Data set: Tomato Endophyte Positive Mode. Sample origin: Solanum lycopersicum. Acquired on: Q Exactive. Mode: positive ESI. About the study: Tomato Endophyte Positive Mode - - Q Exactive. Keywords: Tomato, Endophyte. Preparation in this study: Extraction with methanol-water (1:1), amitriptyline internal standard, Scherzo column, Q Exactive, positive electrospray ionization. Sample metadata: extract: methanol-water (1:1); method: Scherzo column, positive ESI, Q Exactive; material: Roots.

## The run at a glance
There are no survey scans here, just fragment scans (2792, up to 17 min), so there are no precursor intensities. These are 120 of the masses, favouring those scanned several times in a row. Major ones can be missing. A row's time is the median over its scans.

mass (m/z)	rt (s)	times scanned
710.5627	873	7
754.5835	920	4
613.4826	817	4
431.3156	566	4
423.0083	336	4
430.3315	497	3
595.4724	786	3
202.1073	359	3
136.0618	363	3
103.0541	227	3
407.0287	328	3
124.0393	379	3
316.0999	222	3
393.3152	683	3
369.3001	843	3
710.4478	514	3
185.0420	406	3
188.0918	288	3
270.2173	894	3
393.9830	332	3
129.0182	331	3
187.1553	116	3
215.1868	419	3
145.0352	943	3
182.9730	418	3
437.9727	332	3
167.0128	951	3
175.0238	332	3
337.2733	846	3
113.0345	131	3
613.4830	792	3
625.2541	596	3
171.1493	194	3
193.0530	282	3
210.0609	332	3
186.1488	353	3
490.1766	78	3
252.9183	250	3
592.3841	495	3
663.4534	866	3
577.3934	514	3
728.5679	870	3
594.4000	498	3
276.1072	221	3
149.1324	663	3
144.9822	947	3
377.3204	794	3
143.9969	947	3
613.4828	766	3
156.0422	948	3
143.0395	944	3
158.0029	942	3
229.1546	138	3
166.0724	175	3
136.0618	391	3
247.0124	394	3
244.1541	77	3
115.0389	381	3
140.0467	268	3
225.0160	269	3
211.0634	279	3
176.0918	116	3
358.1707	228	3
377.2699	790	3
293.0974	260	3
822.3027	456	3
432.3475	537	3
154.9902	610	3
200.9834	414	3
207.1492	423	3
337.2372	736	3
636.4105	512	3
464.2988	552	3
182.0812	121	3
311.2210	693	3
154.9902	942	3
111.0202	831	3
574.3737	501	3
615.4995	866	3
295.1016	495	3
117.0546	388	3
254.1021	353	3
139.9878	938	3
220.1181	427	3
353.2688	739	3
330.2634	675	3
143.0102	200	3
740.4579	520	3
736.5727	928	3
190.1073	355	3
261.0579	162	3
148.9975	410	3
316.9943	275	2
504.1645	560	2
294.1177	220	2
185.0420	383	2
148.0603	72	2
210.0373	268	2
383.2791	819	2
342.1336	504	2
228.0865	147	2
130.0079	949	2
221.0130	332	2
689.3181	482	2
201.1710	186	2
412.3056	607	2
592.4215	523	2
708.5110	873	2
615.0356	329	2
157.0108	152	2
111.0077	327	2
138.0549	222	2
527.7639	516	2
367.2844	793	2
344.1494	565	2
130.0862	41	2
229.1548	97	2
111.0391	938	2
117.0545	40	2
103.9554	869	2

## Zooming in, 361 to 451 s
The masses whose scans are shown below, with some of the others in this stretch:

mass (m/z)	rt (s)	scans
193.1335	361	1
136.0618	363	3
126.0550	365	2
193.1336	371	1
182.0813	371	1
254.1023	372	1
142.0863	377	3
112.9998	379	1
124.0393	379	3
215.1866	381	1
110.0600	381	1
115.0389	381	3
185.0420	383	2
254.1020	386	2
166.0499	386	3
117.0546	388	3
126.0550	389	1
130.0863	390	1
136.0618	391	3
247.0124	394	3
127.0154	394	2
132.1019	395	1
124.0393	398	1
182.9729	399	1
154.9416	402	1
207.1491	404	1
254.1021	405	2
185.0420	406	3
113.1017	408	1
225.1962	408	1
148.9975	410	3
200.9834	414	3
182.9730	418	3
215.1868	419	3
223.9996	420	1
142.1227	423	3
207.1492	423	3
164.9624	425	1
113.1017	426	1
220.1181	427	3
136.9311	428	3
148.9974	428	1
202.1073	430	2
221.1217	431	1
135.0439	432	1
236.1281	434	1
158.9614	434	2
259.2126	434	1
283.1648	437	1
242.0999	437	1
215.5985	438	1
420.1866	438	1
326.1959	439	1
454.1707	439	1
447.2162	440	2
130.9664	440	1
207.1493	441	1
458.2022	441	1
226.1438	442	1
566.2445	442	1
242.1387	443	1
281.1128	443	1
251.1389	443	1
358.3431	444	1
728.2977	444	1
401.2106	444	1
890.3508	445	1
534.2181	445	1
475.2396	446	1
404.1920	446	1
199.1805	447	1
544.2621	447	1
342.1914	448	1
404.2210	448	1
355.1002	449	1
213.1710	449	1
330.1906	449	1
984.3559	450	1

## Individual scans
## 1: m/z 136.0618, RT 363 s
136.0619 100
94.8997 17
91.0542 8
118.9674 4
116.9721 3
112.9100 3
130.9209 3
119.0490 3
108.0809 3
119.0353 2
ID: Composition C5H6N5+; not identified further.

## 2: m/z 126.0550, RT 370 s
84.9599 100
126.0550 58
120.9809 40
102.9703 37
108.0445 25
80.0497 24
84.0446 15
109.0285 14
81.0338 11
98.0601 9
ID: C6H8NO2+; most likely C6H7NO2 as [M+H]+. No structure assigned. Much of the strong signal is not assigned to this ion.

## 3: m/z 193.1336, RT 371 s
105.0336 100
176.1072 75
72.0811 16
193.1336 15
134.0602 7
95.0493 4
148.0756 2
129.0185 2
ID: Tentatively Aminobutyl benzamide, NCCCCNC(=O)c1ccccc1 (C11H16N2O, [M+H]+). Estimated probability 0.68. Class: Benzene and substituted derivatives.
Fragment ions:
- 72.0811 C4H10N+
- 105.0336 C7H5O+
- 134.0602 C8H8NO+
- 176.1072 C11H14NO+
- 193.1336 C11H17N2O+ precursor
Candidates for C11H16N2O [M+H]+, with the chance of each:
- 68% Aminobutyl benzamide, NCCCCNC(=O)c1ccccc1
- 32% none of these

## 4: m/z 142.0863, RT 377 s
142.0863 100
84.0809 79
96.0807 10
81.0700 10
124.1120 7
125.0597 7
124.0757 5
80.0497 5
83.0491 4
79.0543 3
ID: Composition C7H12NO2+; not identified further. This scan alone may not settle the call. Estimated probability 0.97.
Fragment ions:
- 80.0497 C5H6N+
- 81.0700 C6H9+
- 83.0491 C5H7O+
- 84.0809 C5H10N+
- 96.0807 C6H10N+
- 124.0757 C7H10NO+
- 125.0597 C7H9O2+
- 142.0863 C7H12NO2+ precursor

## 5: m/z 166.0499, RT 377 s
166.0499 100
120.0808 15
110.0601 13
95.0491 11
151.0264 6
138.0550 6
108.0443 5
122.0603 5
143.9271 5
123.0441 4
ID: C8H8NO3+; most likely C8H7NO3 as [M+H]+. No structure assigned. Estimated probability 0.87.
Fragment ions:
- 95.0491 C6H7O+
- 108.0443 C6H6NO+
- 110.0601 C6H8NO+
- 122.0603 C7H8NO+
- 123.0441 C7H7O2+
- 138.0550 C7H8NO2+
- 151.0264 C7H5NO3+•
- 166.0499 C8H8NO3+ precursor
Candidates for C8H7NO3 [M+H]+, with the chance of each:
- 45% Coixol, COc1ccc2nc(O)oc2c1
- 11% 5-methoxy-3H-1,3-benzoxazol-2-one, COc1ccc2oc(=O)[nH]c2c1
- 44% none of these

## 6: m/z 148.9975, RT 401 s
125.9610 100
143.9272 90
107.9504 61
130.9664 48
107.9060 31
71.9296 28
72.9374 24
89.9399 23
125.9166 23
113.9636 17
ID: Composition C2H7NaO4P+; not identified further. This ion alone may not settle the call. Much of the strong signal is not assigned to this ion.

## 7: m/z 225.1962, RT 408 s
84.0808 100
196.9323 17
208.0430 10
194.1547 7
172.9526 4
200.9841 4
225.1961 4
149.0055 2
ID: C13H25N2O+; most likely C13H24N2O as [M+H]+. No structure assigned. Estimated probability 0.82.
Fragment ions:
- 84.0808 C5H10N+
- 194.1547 C12H20NO+
- 225.1961 C13H25N2O+ precursor

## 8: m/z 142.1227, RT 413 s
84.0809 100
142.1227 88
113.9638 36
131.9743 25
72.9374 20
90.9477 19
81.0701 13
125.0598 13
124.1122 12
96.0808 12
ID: C8H16NO+; most likely C8H15NO as [M+H]+. No structure assigned. Estimated probability 0.72.
Fragment ions:
- 81.0701 C6H9+
- 84.0809 C5H10N+
- 96.0808 C6H10N+
- 124.1122 C8H14N+
- 142.1227 C8H16NO+ precursor
Candidates for C8H15NO [M+H]+, with the chance of each:
- 13% Hygrine, CC(=O)CC1CCCN1C
- 10% Pelletierine, CC(=O)CC1CCCCN1
- 77% none of these

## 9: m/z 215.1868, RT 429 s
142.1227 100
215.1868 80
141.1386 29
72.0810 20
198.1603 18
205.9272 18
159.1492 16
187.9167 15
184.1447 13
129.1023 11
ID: C10H23N4O+; most likely C10H22N4O as [M+H]+. No structure assigned. Estimated probability 0.92. Class: Carboxylic acids and derivatives.
Fragment ions:
- 72.0810 C4H10N+
- 129.1023 C6H13N2O+
- 141.1386 C8H17N2+
- 142.1227 C8H16NO+
- 159.1492 C8H19N2O+
- 184.1447 C9H18N3O+
- 198.1603 C10H20N3O+
- 215.1868 C10H23N4O+ precursor

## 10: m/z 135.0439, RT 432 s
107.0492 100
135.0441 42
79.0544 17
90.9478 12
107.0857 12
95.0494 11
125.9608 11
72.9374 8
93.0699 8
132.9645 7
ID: Composition C8H7O2+; not identified further. Estimated probability 1.00.
Fragment ions:
- 79.0544 C6H7+
- 107.0492 C7H7O+
- 135.0441 C8H7O2+ precursor
Candidates, with the chance of each:
- 9% Mandelic acid, O=C(O)C(O)c1ccccc1 as [M+H-H2O]+
- 5% Phenoxyacetic acid, O=C(O)COc1ccccc1 as [M+H-H2O]+
- 4% 4-hydroxyphenylacetic acid, O=C(O)Cc1ccc(O)cc1 as [M+H-H2O]+
- 4% 2-Coumaranone, O=C1Cc2ccccc2O1 as [M+H]+
- 3% 3-Hydroxyphenylacetic acid, O=C(O)Cc1cccc(O)c1 as [M+H-H2O]+
- 75% none of these

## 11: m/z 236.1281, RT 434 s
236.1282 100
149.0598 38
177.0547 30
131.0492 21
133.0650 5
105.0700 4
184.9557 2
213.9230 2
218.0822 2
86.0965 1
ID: Composition C13H18NO3+; not identified further. Estimated probability 1.00.
Fragment ions:
- 105.0700 C8H9+
- 131.0492 C9H7O+
- 133.0650 C9H9O+
- 149.0598 C9H9O2+
- 177.0547 C10H9O3+
- 236.1282 C13H18NO3+ precursor

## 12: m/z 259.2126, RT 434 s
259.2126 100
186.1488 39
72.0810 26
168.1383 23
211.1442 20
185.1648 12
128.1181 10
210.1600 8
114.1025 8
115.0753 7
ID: C12H27N4O2+; most likely C12H26N4O2 as [M+H]+. No structure assigned. Estimated probability 0.78.
Fragment ions:
- 72.0810 C4H10N+
- 114.1025 C5H12N3+
- 115.0753 C6H11O2+
- 128.1181 C6H14N3+
- 168.1383 C10H18NO+
- 185.1648 C10H21N2O+
- 186.1488 C10H20NO2+
- 210.1600 C11H20N3O+
- 259.2126 C12H27N4O2+ precursor

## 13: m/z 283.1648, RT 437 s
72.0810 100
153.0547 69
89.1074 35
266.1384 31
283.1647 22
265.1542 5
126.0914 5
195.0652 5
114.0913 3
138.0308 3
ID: C14H23N2O4+; most likely C14H22N2O4 as [M+H]+. No structure assigned. Estimated probability 1.00. Class: Phenols.
Fragment ions:
- 72.0810 C4H10N+
- 89.1074 C4H13N2+
- 126.0914 C7H12NO+
- 153.0547 C8H9O3+
- 195.0652 C10H11O4+
- 265.1542 C14H21N2O3+
- 266.1384 C14H20NO4+
- 283.1647 C14H23N2O4+ precursor

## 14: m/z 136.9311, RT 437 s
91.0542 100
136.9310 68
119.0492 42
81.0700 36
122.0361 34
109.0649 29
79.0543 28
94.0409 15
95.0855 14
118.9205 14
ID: Precursor loses H2O to 118.9205.

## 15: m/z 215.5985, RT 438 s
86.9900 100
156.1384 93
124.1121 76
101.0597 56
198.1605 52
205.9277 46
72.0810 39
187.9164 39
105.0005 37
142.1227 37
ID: Unassigned.

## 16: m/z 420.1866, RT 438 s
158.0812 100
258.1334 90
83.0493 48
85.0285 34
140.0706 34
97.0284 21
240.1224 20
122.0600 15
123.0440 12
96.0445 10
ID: Composition C18H30NO10+; not identified further. Estimated probability 1.00.
Fragment ions:
- 83.0493 C5H7O+
- 85.0285 C4H5O2+
- 96.0445 C5H6NO+
- 97.0284 C5H5O2+
- 122.0600 C7H8NO+
- 123.0440 C7H7O2+
- 140.0706 C7H10NO2+
- 158.0812 C7H12NO3+
- 240.1224 C12H18NO4+
- 258.1334 C12H20NO5+

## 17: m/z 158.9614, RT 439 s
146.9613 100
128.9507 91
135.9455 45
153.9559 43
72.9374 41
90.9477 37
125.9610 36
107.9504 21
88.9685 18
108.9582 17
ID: Likely salt cluster ion. Estimated probability 0.80.

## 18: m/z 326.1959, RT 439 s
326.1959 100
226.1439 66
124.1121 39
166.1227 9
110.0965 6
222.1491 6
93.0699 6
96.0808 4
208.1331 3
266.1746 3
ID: Composition C17H28NO5+; not identified further. Estimated probability 1.00. Class: Tropane alkaloids.
Fragment ions:
- 93.0699 C7H9+
- 96.0808 C6H10N+
- 110.0965 C7H12N+
- 124.1121 C8H14N+
- 166.1227 C10H16NO+
- 208.1331 C12H18NO2+
- 222.1491 C13H20NO2+
- 226.1439 C12H20NO3+
- 266.1746 C15H24NO3+
- 326.1959 C17H28NO5+ precursor

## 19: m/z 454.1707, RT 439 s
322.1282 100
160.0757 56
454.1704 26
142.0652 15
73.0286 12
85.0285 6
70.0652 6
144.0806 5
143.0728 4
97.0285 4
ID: C21H28NO10+; most likely C21H27NO10 as [M+H]+. No structure assigned. Estimated probability 0.85.
Fragment ions:
- 70.0652 C4H8N+
- 73.0286 C3H5O2+
- 85.0285 C4H5O2+
- 142.0652 C10H8N+
- 144.0806 C10H10N+
- 160.0757 C10H10NO+
- 322.1282 C16H20NO6+
- 454.1704 C21H28NO10+ precursor

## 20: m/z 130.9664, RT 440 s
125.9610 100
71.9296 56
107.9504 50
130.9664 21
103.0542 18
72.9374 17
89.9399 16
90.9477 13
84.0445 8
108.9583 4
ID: Likely inorganic or metal-containing ion. Estimated probability 0.80.

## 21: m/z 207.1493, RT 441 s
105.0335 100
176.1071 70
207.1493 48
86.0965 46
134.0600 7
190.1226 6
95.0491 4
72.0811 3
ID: C12H19N2O+; most likely C12H18N2O as [M+H]+. No structure assigned. Estimated probability 0.99. Class: Benzene and substituted derivatives.
Fragment ions:
- 86.0965 C5H12N+
- 105.0335 C7H5O+
- 134.0600 C8H8NO+
- 176.1071 C11H14NO+
- 190.1226 C12H16NO+
- 207.1493 C12H19N2O+ precursor
Candidates for C12H18N2O [M+H]+, with the chance of each:
- 8% N-(5-aminopentyl)benzamide, NCCCCCNC(=O)c1ccccc1
- 3% CNCCCCN=C(O)c1ccccc1 (in silico)
- 89% none of these

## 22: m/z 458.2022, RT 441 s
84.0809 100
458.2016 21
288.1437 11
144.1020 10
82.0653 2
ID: Precursor ion composition C21H32NO10+; no structure assigned.
Fragment ions:
- 288.1437 C13H22NO6+
- 458.2016 C21H32NO10+ precursor

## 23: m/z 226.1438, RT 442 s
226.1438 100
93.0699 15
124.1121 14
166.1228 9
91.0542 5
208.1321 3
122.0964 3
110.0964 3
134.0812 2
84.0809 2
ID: Composition C12H20NO3+; not identified further. Estimated probability 0.99.
Fragment ions:
- 84.0809 C5H10N+
- 91.0542 C7H7+
- 93.0699 C7H9+
- 110.0964 C7H12N+
- 122.0964 C8H12N+
- 124.1121 C8H14N+
- 134.0812 C5H12NO3+
- 166.1228 C10H16NO+
- 226.1438 C12H20NO3+ precursor

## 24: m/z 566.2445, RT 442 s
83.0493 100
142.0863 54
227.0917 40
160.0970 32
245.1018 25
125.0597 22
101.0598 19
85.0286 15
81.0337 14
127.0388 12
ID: Composition C24H40NO14+; not identified further. Estimated probability 0.99.
Fragment ions:
- 81.0337 C5H5O+
- 83.0493 C5H7O+
- 85.0286 C4H5O2+
- 101.0598 C5H9O2+
- 125.0597 C7H9O2+
- 127.0388 C6H7O3+
- 142.0863 C7H12NO2+
- 160.0970 C7H14NO3+
- 227.0917 C11H15O5+
- 245.1018 C11H17O6+

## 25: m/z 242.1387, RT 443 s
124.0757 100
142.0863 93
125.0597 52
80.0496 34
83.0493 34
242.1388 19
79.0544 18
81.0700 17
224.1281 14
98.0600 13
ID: C12H20NO4+; most likely C12H19NO4 as [M+H]+. No structure assigned. Estimated probability 0.87.
Fragment ions:
- 79.0544 C6H7+
- 80.0496 C5H6N+
- 81.0700 C6H9+
- 83.0493 C5H7O+
- 98.0600 C5H8NO+
- 124.0757 C7H10NO+
- 125.0597 C7H9O2+
- 142.0863 C7H12NO2+
- 224.1281 C12H18NO3+
- 242.1388 C12H20NO4+ precursor

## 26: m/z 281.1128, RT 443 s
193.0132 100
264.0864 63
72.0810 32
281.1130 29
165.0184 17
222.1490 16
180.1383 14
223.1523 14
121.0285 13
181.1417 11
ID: Composition C13H17N2O5+; not identified further. Estimated probability 1.00. Class: Benzene and substituted derivatives.
Fragment ions:
- 72.0810 C4H10N+
- 121.0285 C7H5O2+
- 165.0184 C8H5O4+
- 193.0132 C9H5O5+
- 264.0864 C13H14NO5+
- 281.1130 C13H17N2O5+ precursor

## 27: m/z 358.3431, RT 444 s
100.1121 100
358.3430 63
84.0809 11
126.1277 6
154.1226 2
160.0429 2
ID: Candidate ion formulas, none certain: C20H44N3O2+ 0.68. If right, neutral C20H43N3O2, [M+H]+. Assuming C20H44N3O2+: assigned product ions: 126.1277 C8H16N+, 100.1121 C6H14N+, 84.0809 C5H10N+.

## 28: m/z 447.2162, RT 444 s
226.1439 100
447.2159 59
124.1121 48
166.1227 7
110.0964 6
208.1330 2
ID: Candidate ion formulas, none certain: C20H35N2O7S+ 0.59. If right, neutral C20H34N2O7S, [M+H]+. Assuming C20H35N2O7S+: assigned ions: 226.1439 C12H20NO3+, 166.1227 C10H16NO+, 124.1121 C8H14N+, 110.0964 C7H12N+.

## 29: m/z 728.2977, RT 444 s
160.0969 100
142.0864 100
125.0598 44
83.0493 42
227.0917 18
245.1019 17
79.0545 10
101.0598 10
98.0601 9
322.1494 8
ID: The ion is best explained as C30H50NO19+.
Fragment ions:
- 79.0545 C6H7+
- 83.0493 C5H7O+
- 101.0598 C5H9O2+
- 125.0598 C7H9O2+
- 160.0969 C7H14NO3+
- 227.0917 C11H15O5+
- 245.1019 C11H17O6+
- 322.1494 C13H24NO8+

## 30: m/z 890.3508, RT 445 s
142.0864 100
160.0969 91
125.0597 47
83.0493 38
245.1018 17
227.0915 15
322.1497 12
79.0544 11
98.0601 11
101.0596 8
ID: Small ions: 160.0969 C7H14NO3+, 142.0864 C7H12NO2+, 125.0597 C7H9O2+, 101.0596 C5H9O2+, 98.0601 C5H8NO+, 83.0493 C5H7O+, 79.0544 C6H7+.

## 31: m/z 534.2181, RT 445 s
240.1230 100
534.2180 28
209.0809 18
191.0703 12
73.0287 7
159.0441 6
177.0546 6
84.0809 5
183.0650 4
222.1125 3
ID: Formula only (level 4): ion C23H36NO13+; adduct uncertain.
Fragment ions:
- 73.0287 C3H5O2+
- 159.0441 C10H7O2+
- 177.0546 C10H9O3+
- 183.0650 C9H11O4+
- 191.0703 C11H11O3+
- 209.0809 C11H13O4+
- 240.1230 C12H18NO4+
- 534.2180 C23H36NO13+ precursor

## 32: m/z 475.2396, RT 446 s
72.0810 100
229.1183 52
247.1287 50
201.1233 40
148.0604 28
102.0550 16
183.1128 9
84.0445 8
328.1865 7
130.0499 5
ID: C20H35N4O9+; most likely C20H34N4O9 as [M+H]+. No structure assigned. Estimated probability 1.00. Class: Polypeptides.
Fragment ions:
- 72.0810 C4H10N+
- 84.0445 C4H6NO+
- 102.0550 C4H8NO2+
- 130.0499 C5H8NO3+
- 148.0604 C5H10NO4+
- 183.1128 C9H15N2O2+
- 201.1233 C9H17N2O3+
- 229.1183 C10H17N2O4+
- 247.1287 C10H19N2O5+
- 328.1865 C15H26N3O5+
Candidates for C20H34N4O9 [M+H]+, with the chance of each:
- 20% CC(C)C(NC(=O)C(N)CCC(=O)O)C(=O)NC(C(=O)NC(CCC(=O)O)C(=O)O)C(C)C (in silico)
- 80% none of these

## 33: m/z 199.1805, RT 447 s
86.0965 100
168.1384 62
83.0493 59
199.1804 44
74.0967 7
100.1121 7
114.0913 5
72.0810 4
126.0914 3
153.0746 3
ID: C11H23N2O+; most likely C11H22N2O as [M+H]+. No structure assigned. Estimated probability 0.84.
Fragment ions:
- 72.0810 C4H10N+
- 74.0967 C4H12N+
- 83.0493 C5H7O+
- 86.0965 C5H12N+
- 100.1121 C6H14N+
- 114.0913 C6H12NO+
- 168.1384 C10H18NO+
- 199.1804 C11H23N2O+ precursor

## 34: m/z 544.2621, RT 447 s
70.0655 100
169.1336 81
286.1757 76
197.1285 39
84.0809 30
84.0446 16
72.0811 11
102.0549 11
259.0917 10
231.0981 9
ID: C23H38N5O10+; most likely C23H37N5O10 as [M+H]+. No structure assigned. Estimated probability 1.00. Class: Polypeptides.
Fragment ions:
- 70.0655 C4H8N+
- 72.0811 C4H10N+
- 84.0446 C4H6NO+
- 84.0809 C5H10N+
- 102.0549 C4H8NO2+
- 169.1336 C9H17N2O+
- 197.1285 C10H17N2O2+
- 231.0981 C9H15N2O5+
- 259.0917 C10H15N2O6+
- 286.1757 C13H24N3O4+
Candidates for C23H37N5O10 [M+H]+, with the chance of each:
- 12% CC(NC(=O)C(NC(=O)C1CCCN1C(=O)C(CCC(=O)O)NC(=O)C(N)CCC(=O)O)C(C)C)C(=O)O (in silico)
- 88% none of these

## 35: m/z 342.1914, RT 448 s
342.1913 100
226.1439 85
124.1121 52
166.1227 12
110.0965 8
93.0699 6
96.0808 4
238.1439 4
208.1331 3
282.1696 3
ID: Level 4: C17H28NO6+.
Fragment ions:
- 93.0699 C7H9+
- 96.0808 C6H10N+
- 110.0965 C7H12N+
- 124.1121 C8H14N+
- 166.1227 C10H16NO+
- 208.1331 C12H18NO2+
- 226.1439 C12H20NO3+
- 238.1439 C13H20NO3+
- 342.1913 C17H28NO6+ precursor

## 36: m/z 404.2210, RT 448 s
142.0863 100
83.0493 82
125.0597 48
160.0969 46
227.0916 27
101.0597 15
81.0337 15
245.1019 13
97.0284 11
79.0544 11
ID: Candidate ion formulas, none certain: C18H34N3O5S+ 0.16. Small ions: 160.0969 C7H14NO3+, 142.0863 C7H12NO2+, 125.0597 C7H9O2+, 101.0597 C5H9O2+, 97.0284 C5H5O2+, 83.0493 C5H7O+, 81.0337 C5H5O+, 79.0544 C6H7+.

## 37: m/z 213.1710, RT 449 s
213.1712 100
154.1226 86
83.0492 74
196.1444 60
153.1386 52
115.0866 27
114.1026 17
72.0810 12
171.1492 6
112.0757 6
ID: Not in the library, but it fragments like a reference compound (CCCCCCC(=O)NCCCCN=C(N)N) offset by -30.0470 = -C2H6. That gives C10H20N4O ([M+H]+).
Fragment ions:
- 72.0810 C4H10N+
- 83.0492 C5H7O+
- 112.0757 C6H10NO+
- 114.1026 C5H12N3+
- 115.0866 C5H11N2O+
- 153.1386 C9H17N2+
- 154.1226 C9H16NO+
- 171.1492 C9H19N2O+
- 196.1444 C10H18N3O+
- 213.1712 C10H21N4O+ precursor

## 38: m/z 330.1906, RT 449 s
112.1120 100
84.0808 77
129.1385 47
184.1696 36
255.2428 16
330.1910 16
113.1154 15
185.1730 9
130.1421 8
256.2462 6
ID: Composition C16H28NO6+; not identified further. Estimated probability 0.92.
Fragment ions:
- 84.0808 C5H10N+
- 112.1120 C7H14N+
- 184.1696 C11H22NO+
- 330.1910 C16H28NO6+ precursor

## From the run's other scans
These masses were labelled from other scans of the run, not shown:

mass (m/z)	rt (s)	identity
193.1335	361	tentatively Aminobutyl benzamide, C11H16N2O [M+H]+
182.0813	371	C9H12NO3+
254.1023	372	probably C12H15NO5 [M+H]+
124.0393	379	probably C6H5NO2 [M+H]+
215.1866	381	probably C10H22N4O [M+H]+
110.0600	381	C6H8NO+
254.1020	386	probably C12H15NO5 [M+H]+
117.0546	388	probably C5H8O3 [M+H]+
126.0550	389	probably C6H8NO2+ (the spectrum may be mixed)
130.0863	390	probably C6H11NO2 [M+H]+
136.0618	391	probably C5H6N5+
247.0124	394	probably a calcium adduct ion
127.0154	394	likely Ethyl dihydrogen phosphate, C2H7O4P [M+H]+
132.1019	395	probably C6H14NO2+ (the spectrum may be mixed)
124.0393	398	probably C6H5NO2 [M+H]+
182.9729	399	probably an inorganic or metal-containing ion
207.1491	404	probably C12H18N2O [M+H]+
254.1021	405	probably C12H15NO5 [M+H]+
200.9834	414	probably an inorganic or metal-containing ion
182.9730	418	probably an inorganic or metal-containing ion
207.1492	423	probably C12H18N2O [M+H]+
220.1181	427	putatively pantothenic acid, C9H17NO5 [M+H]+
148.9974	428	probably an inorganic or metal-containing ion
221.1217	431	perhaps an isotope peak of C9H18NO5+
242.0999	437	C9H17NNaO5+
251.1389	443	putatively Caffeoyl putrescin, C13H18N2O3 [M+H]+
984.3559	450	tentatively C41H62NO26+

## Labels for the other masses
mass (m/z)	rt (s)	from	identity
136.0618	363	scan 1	probably C5H6N5+
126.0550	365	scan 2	probably C6H7NO2 [M+H]+ (the spectrum may be mixed)
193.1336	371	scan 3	tentatively Aminobutyl benzamide, C11H16N2O [M+H]+
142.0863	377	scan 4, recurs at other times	probably C7H12NO2+ (perhaps background, or a peak's tail)
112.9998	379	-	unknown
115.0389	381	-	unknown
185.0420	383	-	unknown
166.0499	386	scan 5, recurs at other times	probably C8H7NO3 [M+H]+ (perhaps background, or a peak's tail)
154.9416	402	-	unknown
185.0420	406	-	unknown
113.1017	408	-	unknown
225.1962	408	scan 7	probably C13H24N2O [M+H]+
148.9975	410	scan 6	probably C2H7NaO4P+ (the spectrum may be mixed)
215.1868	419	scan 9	probably C10H22N4O [M+H]+
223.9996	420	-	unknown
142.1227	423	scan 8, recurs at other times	probably C8H15NO [M+H]+ (perhaps background, or a peak's tail)
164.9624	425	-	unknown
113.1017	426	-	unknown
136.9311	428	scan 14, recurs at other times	unknown (perhaps background, or a peak's tail)
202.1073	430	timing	probably [M+H-H2O]+ of the molecule that gives 220.1181 (putatively pantothenic acid)
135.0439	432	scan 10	C8H7O2+
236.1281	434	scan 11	C13H18NO3+
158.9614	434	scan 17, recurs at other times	probably a salt cluster ion (perhaps background, or a peak's tail)
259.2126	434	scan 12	probably C12H26N4O2 [M+H]+
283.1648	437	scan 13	probably C14H22N2O4 [M+H]+
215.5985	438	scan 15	unknown
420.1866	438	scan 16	C18H30NO10+
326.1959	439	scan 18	C17H28NO5+
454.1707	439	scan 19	probably C21H27NO10 [M+H]+
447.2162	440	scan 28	unknown
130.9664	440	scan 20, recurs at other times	probably an inorganic or metal-containing ion (perhaps background, or a peak's tail)
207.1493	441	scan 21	probably C12H18N2O [M+H]+
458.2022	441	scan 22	C21H32NO10+
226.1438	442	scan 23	C12H20NO3+
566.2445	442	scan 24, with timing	C24H40NO14+, though it may just be [M+Na]+ of the molecule that gives 544.2621 (C23H37N5O10)
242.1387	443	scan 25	probably C12H19NO4 [M+H]+
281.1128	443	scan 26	C13H17N2O5+
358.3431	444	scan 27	unknown
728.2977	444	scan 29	C30H50NO19+
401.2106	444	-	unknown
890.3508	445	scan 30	unknown
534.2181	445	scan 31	C23H36NO13+
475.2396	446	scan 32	probably C20H34N4O9 [M+H]+
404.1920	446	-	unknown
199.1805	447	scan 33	probably C11H22N2O [M+H]+
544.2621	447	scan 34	probably C23H37N5O10 [M+H]+
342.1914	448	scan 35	C17H28NO6+
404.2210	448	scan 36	unknown
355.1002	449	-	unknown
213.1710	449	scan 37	probably C10H20N4O [M+H]+
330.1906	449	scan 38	C16H28NO6+

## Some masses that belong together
- At 427 s, 2 masses probably come from one molecule, putatively pantothenic acid (C9H17NO5): 220.1181 [M+H]+ and 202.1073 [M+H-H2O]+.